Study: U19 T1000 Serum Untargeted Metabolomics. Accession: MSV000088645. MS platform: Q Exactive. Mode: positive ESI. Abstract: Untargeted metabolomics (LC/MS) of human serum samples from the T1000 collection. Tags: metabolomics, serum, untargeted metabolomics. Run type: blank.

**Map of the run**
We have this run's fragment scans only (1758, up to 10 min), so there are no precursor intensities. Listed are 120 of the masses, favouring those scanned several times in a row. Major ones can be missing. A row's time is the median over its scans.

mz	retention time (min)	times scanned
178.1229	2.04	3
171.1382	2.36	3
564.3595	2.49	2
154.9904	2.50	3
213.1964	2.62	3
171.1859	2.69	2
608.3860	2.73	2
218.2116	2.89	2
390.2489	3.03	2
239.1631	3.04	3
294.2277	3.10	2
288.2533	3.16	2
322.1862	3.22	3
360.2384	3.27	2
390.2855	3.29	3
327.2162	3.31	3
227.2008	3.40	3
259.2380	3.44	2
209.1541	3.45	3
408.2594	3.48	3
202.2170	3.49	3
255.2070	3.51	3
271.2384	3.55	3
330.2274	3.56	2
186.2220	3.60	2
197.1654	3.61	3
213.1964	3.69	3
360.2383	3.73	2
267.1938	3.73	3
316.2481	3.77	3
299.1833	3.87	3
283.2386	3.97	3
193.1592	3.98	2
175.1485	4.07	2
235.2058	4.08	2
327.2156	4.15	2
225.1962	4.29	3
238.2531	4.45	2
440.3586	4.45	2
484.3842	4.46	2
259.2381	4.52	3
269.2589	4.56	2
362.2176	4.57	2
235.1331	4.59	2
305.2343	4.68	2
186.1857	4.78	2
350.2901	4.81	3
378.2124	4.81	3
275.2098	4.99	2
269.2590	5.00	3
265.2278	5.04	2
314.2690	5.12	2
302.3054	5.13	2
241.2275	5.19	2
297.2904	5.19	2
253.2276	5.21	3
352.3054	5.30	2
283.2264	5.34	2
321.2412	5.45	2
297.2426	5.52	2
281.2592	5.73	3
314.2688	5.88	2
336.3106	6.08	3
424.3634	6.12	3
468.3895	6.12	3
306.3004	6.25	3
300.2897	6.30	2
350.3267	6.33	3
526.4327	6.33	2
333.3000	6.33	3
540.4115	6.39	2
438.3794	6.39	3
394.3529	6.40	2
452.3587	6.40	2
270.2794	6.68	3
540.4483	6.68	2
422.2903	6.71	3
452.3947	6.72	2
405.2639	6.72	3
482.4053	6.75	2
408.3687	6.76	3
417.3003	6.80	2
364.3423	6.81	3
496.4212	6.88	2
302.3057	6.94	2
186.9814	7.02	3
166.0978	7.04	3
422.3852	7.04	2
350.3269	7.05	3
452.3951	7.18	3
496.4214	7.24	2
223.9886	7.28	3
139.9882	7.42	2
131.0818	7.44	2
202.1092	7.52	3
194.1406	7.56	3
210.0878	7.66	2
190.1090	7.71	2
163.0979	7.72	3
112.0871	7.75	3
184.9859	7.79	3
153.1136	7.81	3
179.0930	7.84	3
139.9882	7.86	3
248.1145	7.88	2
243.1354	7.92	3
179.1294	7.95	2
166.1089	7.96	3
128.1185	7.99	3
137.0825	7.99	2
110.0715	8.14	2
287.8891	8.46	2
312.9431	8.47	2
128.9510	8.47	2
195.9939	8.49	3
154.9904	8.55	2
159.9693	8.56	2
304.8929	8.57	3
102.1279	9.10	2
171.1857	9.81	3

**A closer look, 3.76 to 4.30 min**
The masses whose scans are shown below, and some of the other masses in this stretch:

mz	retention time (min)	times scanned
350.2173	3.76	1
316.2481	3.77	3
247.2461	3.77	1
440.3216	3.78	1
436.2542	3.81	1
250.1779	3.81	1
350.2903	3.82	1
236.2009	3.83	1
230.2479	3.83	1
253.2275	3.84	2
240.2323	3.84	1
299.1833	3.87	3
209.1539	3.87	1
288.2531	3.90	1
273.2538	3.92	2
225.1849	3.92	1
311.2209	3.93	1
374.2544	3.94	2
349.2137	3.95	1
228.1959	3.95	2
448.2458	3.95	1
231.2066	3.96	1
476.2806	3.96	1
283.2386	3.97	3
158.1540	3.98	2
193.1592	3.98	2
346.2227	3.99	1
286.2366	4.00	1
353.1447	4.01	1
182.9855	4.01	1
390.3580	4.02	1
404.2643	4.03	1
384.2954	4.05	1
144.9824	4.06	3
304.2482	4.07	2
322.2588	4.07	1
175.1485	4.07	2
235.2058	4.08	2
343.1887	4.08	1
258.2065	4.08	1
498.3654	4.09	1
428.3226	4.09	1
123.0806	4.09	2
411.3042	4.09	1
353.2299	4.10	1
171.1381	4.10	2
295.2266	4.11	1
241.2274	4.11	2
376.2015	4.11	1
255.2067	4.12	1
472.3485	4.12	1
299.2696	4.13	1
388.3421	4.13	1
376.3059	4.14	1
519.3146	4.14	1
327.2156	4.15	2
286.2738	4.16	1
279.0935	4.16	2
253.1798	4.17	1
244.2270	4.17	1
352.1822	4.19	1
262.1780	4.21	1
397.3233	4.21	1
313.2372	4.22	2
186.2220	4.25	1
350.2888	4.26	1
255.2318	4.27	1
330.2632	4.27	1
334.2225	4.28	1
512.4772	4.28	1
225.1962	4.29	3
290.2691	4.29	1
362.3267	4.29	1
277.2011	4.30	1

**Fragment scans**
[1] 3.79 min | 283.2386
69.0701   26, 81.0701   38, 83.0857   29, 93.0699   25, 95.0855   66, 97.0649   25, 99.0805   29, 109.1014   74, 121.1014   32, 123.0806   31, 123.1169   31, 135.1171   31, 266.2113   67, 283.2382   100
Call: Formula only (level 4): C16H30N2O2, [M+H]+.
Fragment ions: m/z 69.0701 C5H9+; m/z 81.0701 C6H9+; m/z 83.0857 C6H11+; m/z 93.0699 C7H9+; m/z 95.0855 C7H11+; m/z 97.0649 C6H9O+; m/z 99.0805 C6H11O+; m/z 109.1014 C8H13+; m/z 123.0806 C8H11O+; m/z 135.1171 C10H15+; m/z 266.2113 C16H28NO2+ loss of NH3; m/z 283.2382 precursor

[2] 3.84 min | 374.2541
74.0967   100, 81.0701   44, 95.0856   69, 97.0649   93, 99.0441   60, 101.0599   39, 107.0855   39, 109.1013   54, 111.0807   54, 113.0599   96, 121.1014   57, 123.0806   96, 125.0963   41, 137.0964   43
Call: The ion is C19H36NO6+.
Fragment ions: m/z 81.0701 C6H9+; m/z 95.0856 C7H11+; m/z 97.0649 C6H9O+; m/z 99.0441 C5H7O2+; m/z 101.0599 C5H9O2+; m/z 107.0855 C8H11+; m/z 109.1013 C8H13+; m/z 111.0807 C7H11O+; m/z 113.0599 C6H9O2+; m/z 123.0806 C8H11O+; m/z 125.0963 C8H13O+; m/z 137.0964 C9H13O+

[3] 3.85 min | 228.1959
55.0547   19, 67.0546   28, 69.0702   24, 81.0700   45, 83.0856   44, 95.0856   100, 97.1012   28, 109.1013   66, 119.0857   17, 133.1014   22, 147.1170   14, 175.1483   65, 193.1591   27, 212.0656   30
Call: The ion is C13H26NO2+.
Fragment ions: m/z 55.0547 C4H7+; m/z 67.0546 C5H7+; m/z 69.0702 C5H9+; m/z 81.0700 C6H9+; m/z 83.0856 C6H11+; m/z 95.0856 C7H11+; m/z 97.1012 C7H13+; m/z 109.1013 C8H13+; m/z 119.0857 C9H11+; m/z 133.1014 C10H13+; m/z 147.1170 C11H15+; m/z 175.1483 C13H19+ loss of 2 H2O + NH3; m/z 193.1591 C13H21O+ loss of H2O + NH3

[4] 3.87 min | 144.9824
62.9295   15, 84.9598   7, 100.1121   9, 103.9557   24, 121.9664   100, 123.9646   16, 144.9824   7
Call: Likely inorganic or metal-containing ion.

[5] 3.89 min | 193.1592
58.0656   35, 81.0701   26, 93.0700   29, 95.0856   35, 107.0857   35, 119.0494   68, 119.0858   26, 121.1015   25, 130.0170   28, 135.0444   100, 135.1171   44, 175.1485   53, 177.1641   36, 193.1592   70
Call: The ion is C13H21O+. May be an in-source fragment.
Fragment ions: m/z 81.0701 C6H9+; m/z 93.0700 C7H9+; m/z 95.0856 C7H11+ loss of C6H10O; m/z 107.0857 C8H11+ loss of C5H10O; m/z 119.0858 C9H11+ loss of C4H10O; m/z 135.1171 C10H15+ loss of C3H6O; m/z 175.1485 C13H19+ loss of H2O; m/z 193.1592 precursor

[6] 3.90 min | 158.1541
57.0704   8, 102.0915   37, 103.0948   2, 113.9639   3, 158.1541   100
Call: Likely formula C9H19NO ([M+H]+, ion C9H20NO+).
Fragment ions: m/z 57.0704 C4H9+; m/z 102.0915 C5H12NO+ loss of C4H8; m/z 158.1541 precursor

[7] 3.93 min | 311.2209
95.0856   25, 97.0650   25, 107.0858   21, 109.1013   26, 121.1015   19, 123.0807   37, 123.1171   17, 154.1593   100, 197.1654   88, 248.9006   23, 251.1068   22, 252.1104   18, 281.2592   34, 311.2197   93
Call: Fragments with one fitting formula: 154.1593 C10H20N+, 109.1013 C8H13+, 107.0858 C8H11+, 95.0856 C7H11+.

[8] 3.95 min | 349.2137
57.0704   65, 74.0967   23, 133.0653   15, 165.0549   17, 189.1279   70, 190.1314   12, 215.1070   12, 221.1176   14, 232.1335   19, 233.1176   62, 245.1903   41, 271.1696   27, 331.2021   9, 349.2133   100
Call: Likely formula C19H28N2O4 ([M+H]+, ion C19H29N2O4+).
Fragment ions: m/z 57.0704 C4H9+; m/z 74.0967 C4H12N+; m/z 133.0653 C9H9O+; m/z 165.0549 C9H9O3+; m/z 189.1279 C13H17O+; m/z 215.1070 C14H15O2+; m/z 221.1176 C13H17O3+; m/z 232.1335 C14H18NO2+; m/z 233.1176 C14H17O3+; m/z 245.1903 C17H25O+; m/z 271.1696 C18H23O2+ loss of CH6N2O2; m/z 331.2021 C19H27N2O3+ loss of H2O; m/z 349.2133 precursor

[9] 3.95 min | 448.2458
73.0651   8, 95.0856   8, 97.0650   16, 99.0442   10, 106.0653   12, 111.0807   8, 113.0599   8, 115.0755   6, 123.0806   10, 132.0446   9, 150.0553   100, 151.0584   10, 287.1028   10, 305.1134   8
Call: Fragments with one fitting formula: 106.0653 C7H8N+, 95.0856 C7H11+.

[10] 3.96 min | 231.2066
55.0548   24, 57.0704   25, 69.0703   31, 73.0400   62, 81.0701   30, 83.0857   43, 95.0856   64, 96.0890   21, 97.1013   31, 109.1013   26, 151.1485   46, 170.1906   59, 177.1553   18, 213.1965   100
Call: Likely formula C12H26N2O2 ([M+H]+, ion C12H27N2O2+).
Candidates for C12H26N2O2 [M+H]+, with the chance of each: NC(=O)NCCCCCCCCCCCO (in silico) 12%; not listed 88%
Fragment ions: m/z 55.0548 C4H7+; m/z 57.0704 C4H9+; m/z 69.0703 C5H9+; m/z 73.0400 C2H5N2O+; m/z 81.0701 C6H9+; m/z 83.0857 C6H11+; m/z 95.0856 C7H11+; m/z 97.1013 C7H13+; m/z 109.1013 C8H13+; m/z 151.1485 C11H19+; m/z 170.1906 C11H24N+ loss of CH3NO2; m/z 213.1965 C12H25N2O+ loss of H2O

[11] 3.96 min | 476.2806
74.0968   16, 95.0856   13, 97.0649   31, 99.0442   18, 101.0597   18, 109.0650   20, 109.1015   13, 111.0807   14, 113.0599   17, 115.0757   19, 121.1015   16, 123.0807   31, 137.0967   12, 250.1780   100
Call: Fragments with one fitting formula: 137.0967 C9H13O+, 109.1015 C8H13+, 95.0856 C7H11+, 74.0968 C4H12N+.

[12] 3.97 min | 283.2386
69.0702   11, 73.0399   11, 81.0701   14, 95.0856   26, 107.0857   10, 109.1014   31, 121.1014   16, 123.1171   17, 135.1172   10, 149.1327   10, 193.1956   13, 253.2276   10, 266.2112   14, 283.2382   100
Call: Ion formula probably C16H31N2O2+. A better scan would help confirm this.
Fragment ions: m/z 69.0702 C5H9+; m/z 73.0399 C2H5N2O+; m/z 81.0701 C6H9+; m/z 95.0856 C7H11+; m/z 107.0857 C8H11+; m/z 109.1014 C8H13+; m/z 135.1172 C10H15+; m/z 149.1327 C11H17+; m/z 193.1956 C14H25+ loss of C2H6N2O2; m/z 253.2276 C15H29N2O+ loss of CH2O; m/z 266.2112 C16H28NO2+ loss of NH3; m/z 283.2382 precursor

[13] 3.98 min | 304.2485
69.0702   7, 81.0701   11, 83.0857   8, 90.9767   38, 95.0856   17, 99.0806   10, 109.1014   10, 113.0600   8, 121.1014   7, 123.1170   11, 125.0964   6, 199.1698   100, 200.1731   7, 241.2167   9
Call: Likely formula C16H30O4 ([M+NH4]+, ion C16H34NO4+).
Fragment ions: m/z 69.0702 C5H9+; m/z 81.0701 C6H9+; m/z 83.0857 C6H11+; m/z 95.0856 C7H11+; m/z 99.0806 C6H11O+; m/z 109.1014 C8H13+; m/z 113.0600 C6H9O2+; m/z 125.0964 C8H13O+; m/z 199.1698 C12H23O2+; m/z 241.2167 C15H29O2+ loss of CH5NO2

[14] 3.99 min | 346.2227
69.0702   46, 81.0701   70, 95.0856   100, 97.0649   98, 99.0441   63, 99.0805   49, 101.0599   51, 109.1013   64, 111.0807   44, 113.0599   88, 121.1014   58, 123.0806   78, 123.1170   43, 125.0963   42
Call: The ion is C17H32NO6+.
Fragment ions: m/z 69.0702 C5H9+; m/z 81.0701 C6H9+; m/z 95.0856 C7H11+; m/z 97.0649 C6H9O+; m/z 99.0441 C5H7O2+; m/z 99.0805 C6H11O+; m/z 101.0599 C5H9O2+; m/z 109.1013 C8H13+; m/z 111.0807 C7H11O+; m/z 113.0599 C6H9O2+; m/z 123.0806 C8H11O+; m/z 125.0963 C8H13O+

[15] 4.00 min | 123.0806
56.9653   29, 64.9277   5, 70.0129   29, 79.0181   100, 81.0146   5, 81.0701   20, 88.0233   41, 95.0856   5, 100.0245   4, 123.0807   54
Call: Likely formula C8H10O ([M+H]+, ion C8H11O+).
Fragment ions: m/z 79.0181 C5H3O+ loss of C3H8; m/z 81.0701 C6H9+ loss of C2H2O; m/z 95.0856 C7H11+ loss of CO; m/z 123.0807 precursor

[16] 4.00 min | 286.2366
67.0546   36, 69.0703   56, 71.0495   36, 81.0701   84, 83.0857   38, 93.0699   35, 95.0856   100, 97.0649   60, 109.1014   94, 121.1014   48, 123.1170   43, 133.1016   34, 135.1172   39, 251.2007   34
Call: The ion is C16H32NO3+.
Fragment ions: m/z 67.0546 C5H7+; m/z 69.0703 C5H9+; m/z 71.0495 C4H7O+; m/z 81.0701 C6H9+; m/z 83.0857 C6H11+; m/z 93.0699 C7H9+; m/z 95.0856 C7H11+; m/z 97.0649 C6H9O+; m/z 109.1014 C8H13+; m/z 133.1016 C10H13+; m/z 135.1172 C10H15+; m/z 251.2007 C16H27O2+ loss of H2O + NH3

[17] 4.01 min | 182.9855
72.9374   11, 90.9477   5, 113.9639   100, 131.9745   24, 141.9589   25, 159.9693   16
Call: Likely inorganic or metal-containing ion.

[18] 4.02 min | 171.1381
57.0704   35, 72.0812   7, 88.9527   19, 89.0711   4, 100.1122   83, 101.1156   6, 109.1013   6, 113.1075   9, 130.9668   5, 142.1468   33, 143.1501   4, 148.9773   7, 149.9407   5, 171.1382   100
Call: Likely formula C10H18O2 ([M+H]+, ion C10H19O2+).

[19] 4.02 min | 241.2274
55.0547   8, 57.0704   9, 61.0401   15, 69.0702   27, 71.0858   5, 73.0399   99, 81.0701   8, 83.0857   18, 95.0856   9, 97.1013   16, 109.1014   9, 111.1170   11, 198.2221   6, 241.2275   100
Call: Likely formula C14H28N2O ([M+H]+, ion C14H29N2O+).
Candidates for C14H28N2O [M+H]+, with the chance of each: 4-undecylimidazolidin-2-one, CCCCCCCCCCCC1CNC(=O)N1 8%; 5,5-dipentyl-1,3-diazinan-2-one, CCCCCC1(CCCCC)CNC(=O)NC1 7%; 4,5,6-tri(propan-2-yl)-1,3-diazepan-2-one, CC(C)C1CNC(=O)NC(C(C)C)C1C(C)C 4%; CCCCCC1(CCCCC)CCNC(=O)N1 (in silico) 3%; not listed 78%
Fragment ions: m/z 55.0547 C4H7+; m/z 57.0704 C4H9+; m/z 69.0702 C5H9+; m/z 71.0858 C5H11+; m/z 73.0399 C2H5N2O+; m/z 81.0701 C6H9+; m/z 83.0857 C6H11+; m/z 95.0856 C7H11+; m/z 97.1013 C7H13+; m/z 109.1014 C8H13+; m/z 111.1170 C8H15+; m/z 198.2221 C13H28N+ loss of HNCO; m/z 241.2275 precursor

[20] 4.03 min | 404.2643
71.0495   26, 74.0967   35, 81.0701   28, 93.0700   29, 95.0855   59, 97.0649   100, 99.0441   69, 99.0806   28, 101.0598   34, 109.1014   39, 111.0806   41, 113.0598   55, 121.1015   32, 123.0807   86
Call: The ion is C20H38NO7+.
Fragment ions: m/z 71.0495 C4H7O+; m/z 81.0701 C6H9+; m/z 93.0700 C7H9+; m/z 95.0855 C7H11+; m/z 97.0649 C6H9O+; m/z 99.0441 C5H7O2+; m/z 99.0806 C6H11O+; m/z 101.0598 C5H9O2+; m/z 109.1014 C8H13+; m/z 111.0806 C7H11O+; m/z 113.0598 C6H9O2+; m/z 123.0807 C8H11O+

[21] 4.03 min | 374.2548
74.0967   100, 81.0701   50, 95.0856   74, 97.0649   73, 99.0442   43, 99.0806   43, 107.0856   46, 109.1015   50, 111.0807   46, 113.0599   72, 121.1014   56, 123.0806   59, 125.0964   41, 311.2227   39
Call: The ion is C19H36NO6+.
Fragment ions: m/z 81.0701 C6H9+; m/z 95.0856 C7H11+; m/z 97.0649 C6H9O+; m/z 99.0442 C5H7O2+; m/z 99.0806 C6H11O+; m/z 107.0856 C8H11+; m/z 109.1015 C8H13+; m/z 111.0807 C7H11O+; m/z 113.0599 C6H9O2+; m/z 123.0806 C8H11O+; m/z 125.0964 C8H13O+; m/z 311.2227 C18H31O4+ loss of CH5NO2

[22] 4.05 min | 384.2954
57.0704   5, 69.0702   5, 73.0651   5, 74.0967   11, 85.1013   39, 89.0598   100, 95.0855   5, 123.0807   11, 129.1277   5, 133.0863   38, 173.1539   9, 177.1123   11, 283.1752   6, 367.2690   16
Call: Likely formula C18H38O7 ([M+NH4]+, ion C18H42NO7+). Likely class: Organooxygen compounds.
Candidates for C18H38O7 [M+NH4]+, with the chance of each: CCC(C)CCOCCOCCOCCOCCOCCOCCO 14%; CCCCCCOCCOCCOCCOCCOCCOCCO 5%; CC(C)CCCOCCOCCOCCOCCOCCOCCO (in silico) 3%; not listed 78%
Fragment ions: m/z 57.0704 C4H9+; m/z 69.0702 C5H9+; m/z 73.0651 C4H9O+; m/z 85.1013 C6H13+; m/z 89.0598 C4H9O2+; m/z 95.0855 C7H11+; m/z 123.0807 C8H11O+; m/z 129.1277 C8H17O+; m/z 133.0863 C6H13O3+; m/z 173.1539 C10H21O2+; m/z 177.1123 C8H17O4+; m/z 283.1752 C12H27O7+; m/z 367.2690 C18H39O7+ loss of NH3

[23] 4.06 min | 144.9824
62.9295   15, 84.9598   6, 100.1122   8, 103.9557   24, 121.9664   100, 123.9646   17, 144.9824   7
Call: Likely inorganic or metal-containing ion.

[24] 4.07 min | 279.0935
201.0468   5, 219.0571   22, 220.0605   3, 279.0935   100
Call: [M+H]+ of C18H15OP; best candidate, uncertain: Triphenylphosphine oxide, O=P(c1ccccc1)(c1ccccc1)c1ccccc1.

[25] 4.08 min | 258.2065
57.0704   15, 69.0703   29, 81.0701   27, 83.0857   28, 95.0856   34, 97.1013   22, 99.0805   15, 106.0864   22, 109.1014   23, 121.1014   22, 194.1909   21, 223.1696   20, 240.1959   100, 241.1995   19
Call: The ion is C14H28NO3+.
Fragment ions: m/z 57.0704 C4H9+; m/z 69.0703 C5H9+; m/z 81.0701 C6H9+; m/z 83.0857 C6H11+; m/z 95.0856 C7H11+; m/z 97.1013 C7H13+; m/z 99.0805 C6H11O+; m/z 109.1014 C8H13+; m/z 194.1909 C13H24N+ loss of CH2O2 + H2O; m/z 223.1696 C14H23O2+ loss of H2O + NH3; m/z 240.1959 C14H26NO2+ loss of H2O

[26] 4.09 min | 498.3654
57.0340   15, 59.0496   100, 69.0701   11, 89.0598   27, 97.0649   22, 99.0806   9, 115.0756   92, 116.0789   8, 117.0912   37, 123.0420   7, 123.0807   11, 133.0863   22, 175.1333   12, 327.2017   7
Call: Likely formula C24H48O9 ([M+NH4]+, ion C24H52NO9+).
Fragment ions: m/z 57.0340 C3H5O+; m/z 59.0496 C3H7O+; m/z 69.0701 C5H9+; m/z 89.0598 C4H9O2+; m/z 97.0649 C6H9O+; m/z 99.0806 C6H11O+; m/z 115.0756 C6H11O2+; m/z 117.0912 C6H13O2+; m/z 123.0807 C8H11O+; m/z 133.0863 C6H13O3+; m/z 175.1333 C9H19O3+; m/z 327.2017 C14H31O8+

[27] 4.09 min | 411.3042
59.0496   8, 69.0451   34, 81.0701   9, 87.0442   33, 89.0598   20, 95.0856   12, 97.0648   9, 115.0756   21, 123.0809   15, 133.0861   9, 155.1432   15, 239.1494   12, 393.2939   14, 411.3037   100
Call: Neutral losses: H2O to 393.2939. Fragments with one fitting formula: 95.0856 C7H11+, 89.0598 C4H9O2+, 87.0442 C4H7O2+, 81.0701 C6H9+, 69.0451 C3H5N2+, 59.0496 C3H7O+. Possible markers: 89.0598 (polyethylene glycol unit).

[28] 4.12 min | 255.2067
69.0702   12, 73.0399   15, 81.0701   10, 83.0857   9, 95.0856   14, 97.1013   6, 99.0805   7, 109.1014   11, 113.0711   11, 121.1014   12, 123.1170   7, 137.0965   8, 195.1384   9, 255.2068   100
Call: The ion is C14H27N2O2+.
Fragment ions: m/z 69.0702 C5H9+; m/z 73.0399 C2H5N2O+; m/z 81.0701 C6H9+; m/z 83.0857 C6H11+; m/z 95.0856 C7H11+; m/z 97.1013 C7H13+; m/z 99.0805 C6H11O+; m/z 109.1014 C8H13+; m/z 113.0711 C5H9N2O+; m/z 137.0965 C9H13O+; m/z 195.1384 C12H19O2+ loss of C2H8N2; m/z 255.2068 precursor

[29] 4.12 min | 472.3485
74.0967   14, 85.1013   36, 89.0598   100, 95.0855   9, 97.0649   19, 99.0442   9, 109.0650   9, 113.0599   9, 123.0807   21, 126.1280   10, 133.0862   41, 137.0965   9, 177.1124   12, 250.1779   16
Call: Likely formula C22H46O9 ([M+NH4]+, ion C22H50NO9+).
Candidates for C22H46O9 [M+NH4]+, with the chance of each: CCCCCCOCCOCCOCCOCCOCCOCCOCCOCCO 17%; CCC(C)CCOCCOCCOCCOCCOCCOCCOCCOCCO 8%; not listed 75%
Fragment ions: m/z 85.1013 C6H13+; m/z 89.0598 C4H9O2+; m/z 95.0855 C7H11+; m/z 97.0649 C6H9O+; m/z 99.0442 C5H7O2+; m/z 109.0650 C7H9O+; m/z 113.0599 C6H9O2+; m/z 123.0807 C8H11O+; m/z 133.0862 C6H13O3+; m/z 137.0965 C9H13O+; m/z 177.1124 C8H17O4+

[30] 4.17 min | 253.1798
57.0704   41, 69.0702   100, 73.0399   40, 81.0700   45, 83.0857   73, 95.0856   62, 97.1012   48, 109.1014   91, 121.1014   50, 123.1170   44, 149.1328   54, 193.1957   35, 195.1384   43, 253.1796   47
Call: Likely formula C15H24O3 ([M+H]+, ion C15H25O3+).
Fragment ions: m/z 57.0704 C4H9+; m/z 69.0702 C5H9+; m/z 81.0700 C6H9+; m/z 83.0857 C6H11+; m/z 95.0856 C7H11+; m/z 97.1012 C7H13+; m/z 109.1014 C8H13+; m/z 149.1328 C11H17+; m/z 195.1384 C12H19O2+ loss of C3H6O; m/z 253.1796 precursor

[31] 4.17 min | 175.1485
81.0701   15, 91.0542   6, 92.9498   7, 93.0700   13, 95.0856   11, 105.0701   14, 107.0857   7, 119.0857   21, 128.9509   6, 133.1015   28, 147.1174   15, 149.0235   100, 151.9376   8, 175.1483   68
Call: The ion is C13H19+. A better scan would help confirm this.
Fragment ions: m/z 81.0701 C6H9+ loss of C7H10; m/z 91.0542 C7H7+ loss of C6H12; m/z 93.0700 C7H9+ loss of C6H10; m/z 95.0856 C7H11+ loss of C6H8; m/z 105.0701 C8H9+ loss of C5H10; m/z 107.0857 C8H11+ loss of C5H8; m/z 119.0857 C9H11+ loss of C4H8; m/z 133.1015 C10H13+ loss of C3H6; m/z 147.1174 C11H15+ loss of C2H4; m/z 175.1483 precursor

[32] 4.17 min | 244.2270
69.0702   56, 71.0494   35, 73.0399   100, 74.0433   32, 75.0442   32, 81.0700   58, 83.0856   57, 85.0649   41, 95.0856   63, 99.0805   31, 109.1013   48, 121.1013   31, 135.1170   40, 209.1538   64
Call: Fragments with one fitting formula: 83.0856 C6H11+, 75.0442 C3H7O2+, 69.0702 C5H9+.

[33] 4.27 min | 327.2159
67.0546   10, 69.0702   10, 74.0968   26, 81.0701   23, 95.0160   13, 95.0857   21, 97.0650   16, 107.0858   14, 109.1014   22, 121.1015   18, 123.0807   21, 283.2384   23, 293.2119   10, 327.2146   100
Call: Ion formula probably C18H31O5+. The call may need more than this one scan.
Fragment ions: m/z 67.0546 C5H7+; m/z 69.0702 C5H9+; m/z 81.0701 C6H9+; m/z 95.0857 C7H11+; m/z 97.0650 C6H9O+; m/z 107.0858 C8H11+; m/z 109.1014 C8H13+; m/z 123.0807 C8H11O+; m/z 327.2146 precursor

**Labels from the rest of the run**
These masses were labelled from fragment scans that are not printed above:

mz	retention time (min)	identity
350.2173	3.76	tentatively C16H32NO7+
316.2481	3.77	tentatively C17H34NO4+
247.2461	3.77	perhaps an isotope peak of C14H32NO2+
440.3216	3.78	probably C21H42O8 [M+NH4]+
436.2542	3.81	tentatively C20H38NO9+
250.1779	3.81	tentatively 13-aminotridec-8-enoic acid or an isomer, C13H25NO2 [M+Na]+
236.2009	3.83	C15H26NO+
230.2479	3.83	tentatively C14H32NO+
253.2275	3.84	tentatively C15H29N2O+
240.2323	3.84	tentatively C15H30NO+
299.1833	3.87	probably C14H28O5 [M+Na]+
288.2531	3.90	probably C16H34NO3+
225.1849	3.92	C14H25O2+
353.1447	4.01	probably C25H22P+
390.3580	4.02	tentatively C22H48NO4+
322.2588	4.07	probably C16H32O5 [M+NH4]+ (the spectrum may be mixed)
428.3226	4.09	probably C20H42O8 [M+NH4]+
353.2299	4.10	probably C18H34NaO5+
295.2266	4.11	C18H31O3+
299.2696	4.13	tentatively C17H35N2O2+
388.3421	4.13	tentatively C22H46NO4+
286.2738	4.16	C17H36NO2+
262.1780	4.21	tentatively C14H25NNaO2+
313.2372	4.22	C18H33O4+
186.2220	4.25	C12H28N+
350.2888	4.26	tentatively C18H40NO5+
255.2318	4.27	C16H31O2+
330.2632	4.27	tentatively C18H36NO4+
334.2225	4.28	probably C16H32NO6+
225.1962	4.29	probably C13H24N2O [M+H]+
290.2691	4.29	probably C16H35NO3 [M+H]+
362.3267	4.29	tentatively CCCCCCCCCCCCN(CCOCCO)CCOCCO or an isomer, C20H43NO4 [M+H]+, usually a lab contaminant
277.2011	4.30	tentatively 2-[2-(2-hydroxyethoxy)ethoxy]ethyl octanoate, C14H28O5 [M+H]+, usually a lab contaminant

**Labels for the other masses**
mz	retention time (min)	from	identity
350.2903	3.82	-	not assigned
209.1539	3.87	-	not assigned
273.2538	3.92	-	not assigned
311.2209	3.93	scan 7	not assigned
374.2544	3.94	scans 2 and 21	C19H36NO6+
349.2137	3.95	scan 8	probably C19H28N2O4 [M+H]+
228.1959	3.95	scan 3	C13H26NO2+
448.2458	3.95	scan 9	not assigned
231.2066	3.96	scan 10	probably C12H26N2O2 [M+H]+
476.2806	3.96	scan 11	not assigned
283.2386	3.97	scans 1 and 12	probably C16H30N2O2 [M+H]+
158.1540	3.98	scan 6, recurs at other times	probably C9H19NO [M+H]+ (perhaps background, or a peak's tail)
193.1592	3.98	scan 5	C13H21O+
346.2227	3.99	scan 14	C17H32NO6+
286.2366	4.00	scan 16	C16H32NO3+
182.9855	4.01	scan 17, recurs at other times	probably an inorganic or metal-containing ion (perhaps background, or a peak's tail)
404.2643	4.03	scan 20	C20H38NO7+
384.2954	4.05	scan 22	probably C18H38O7 [M+NH4]+
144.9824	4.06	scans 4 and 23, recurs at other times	probably an inorganic or metal-containing ion (perhaps background, or a peak's tail)
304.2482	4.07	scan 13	probably C16H30O4 [M+NH4]+
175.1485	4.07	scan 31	probably C13H19+
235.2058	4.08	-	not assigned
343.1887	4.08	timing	probably [M+K]+ of the molecule that gives 322.2588 (C16H32O5)
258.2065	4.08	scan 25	C14H28NO3+
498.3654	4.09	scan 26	probably C24H48O9 [M+NH4]+
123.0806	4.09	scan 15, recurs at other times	probably C8H10O [M+H]+ (perhaps background, or a peak's tail)
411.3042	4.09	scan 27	not assigned
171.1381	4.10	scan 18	probably C10H18O2 [M+H]+
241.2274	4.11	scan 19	probably C14H28N2O [M+H]+
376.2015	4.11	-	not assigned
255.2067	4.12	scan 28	C14H27N2O2+
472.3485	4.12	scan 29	probably C22H46O9 [M+NH4]+
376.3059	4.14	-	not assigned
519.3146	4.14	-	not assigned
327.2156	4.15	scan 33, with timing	tentatively C18H31O5+, though it may just be [M+Na]+ of the molecule that gives 322.2588 (C16H32O5)
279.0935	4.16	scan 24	tentatively Triphenylphosphine oxide, C18H15OP [M+H]+, usually a lab contaminant
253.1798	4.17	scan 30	probably C15H24O3 [M+H]+
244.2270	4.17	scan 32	not assigned
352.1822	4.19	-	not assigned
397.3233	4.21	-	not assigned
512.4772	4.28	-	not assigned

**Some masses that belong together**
- At 4.07 min, 2 masses probably come from one molecule, C16H32O5: 322.2588 [M+NH4]+ and 343.1887 [M+K]+.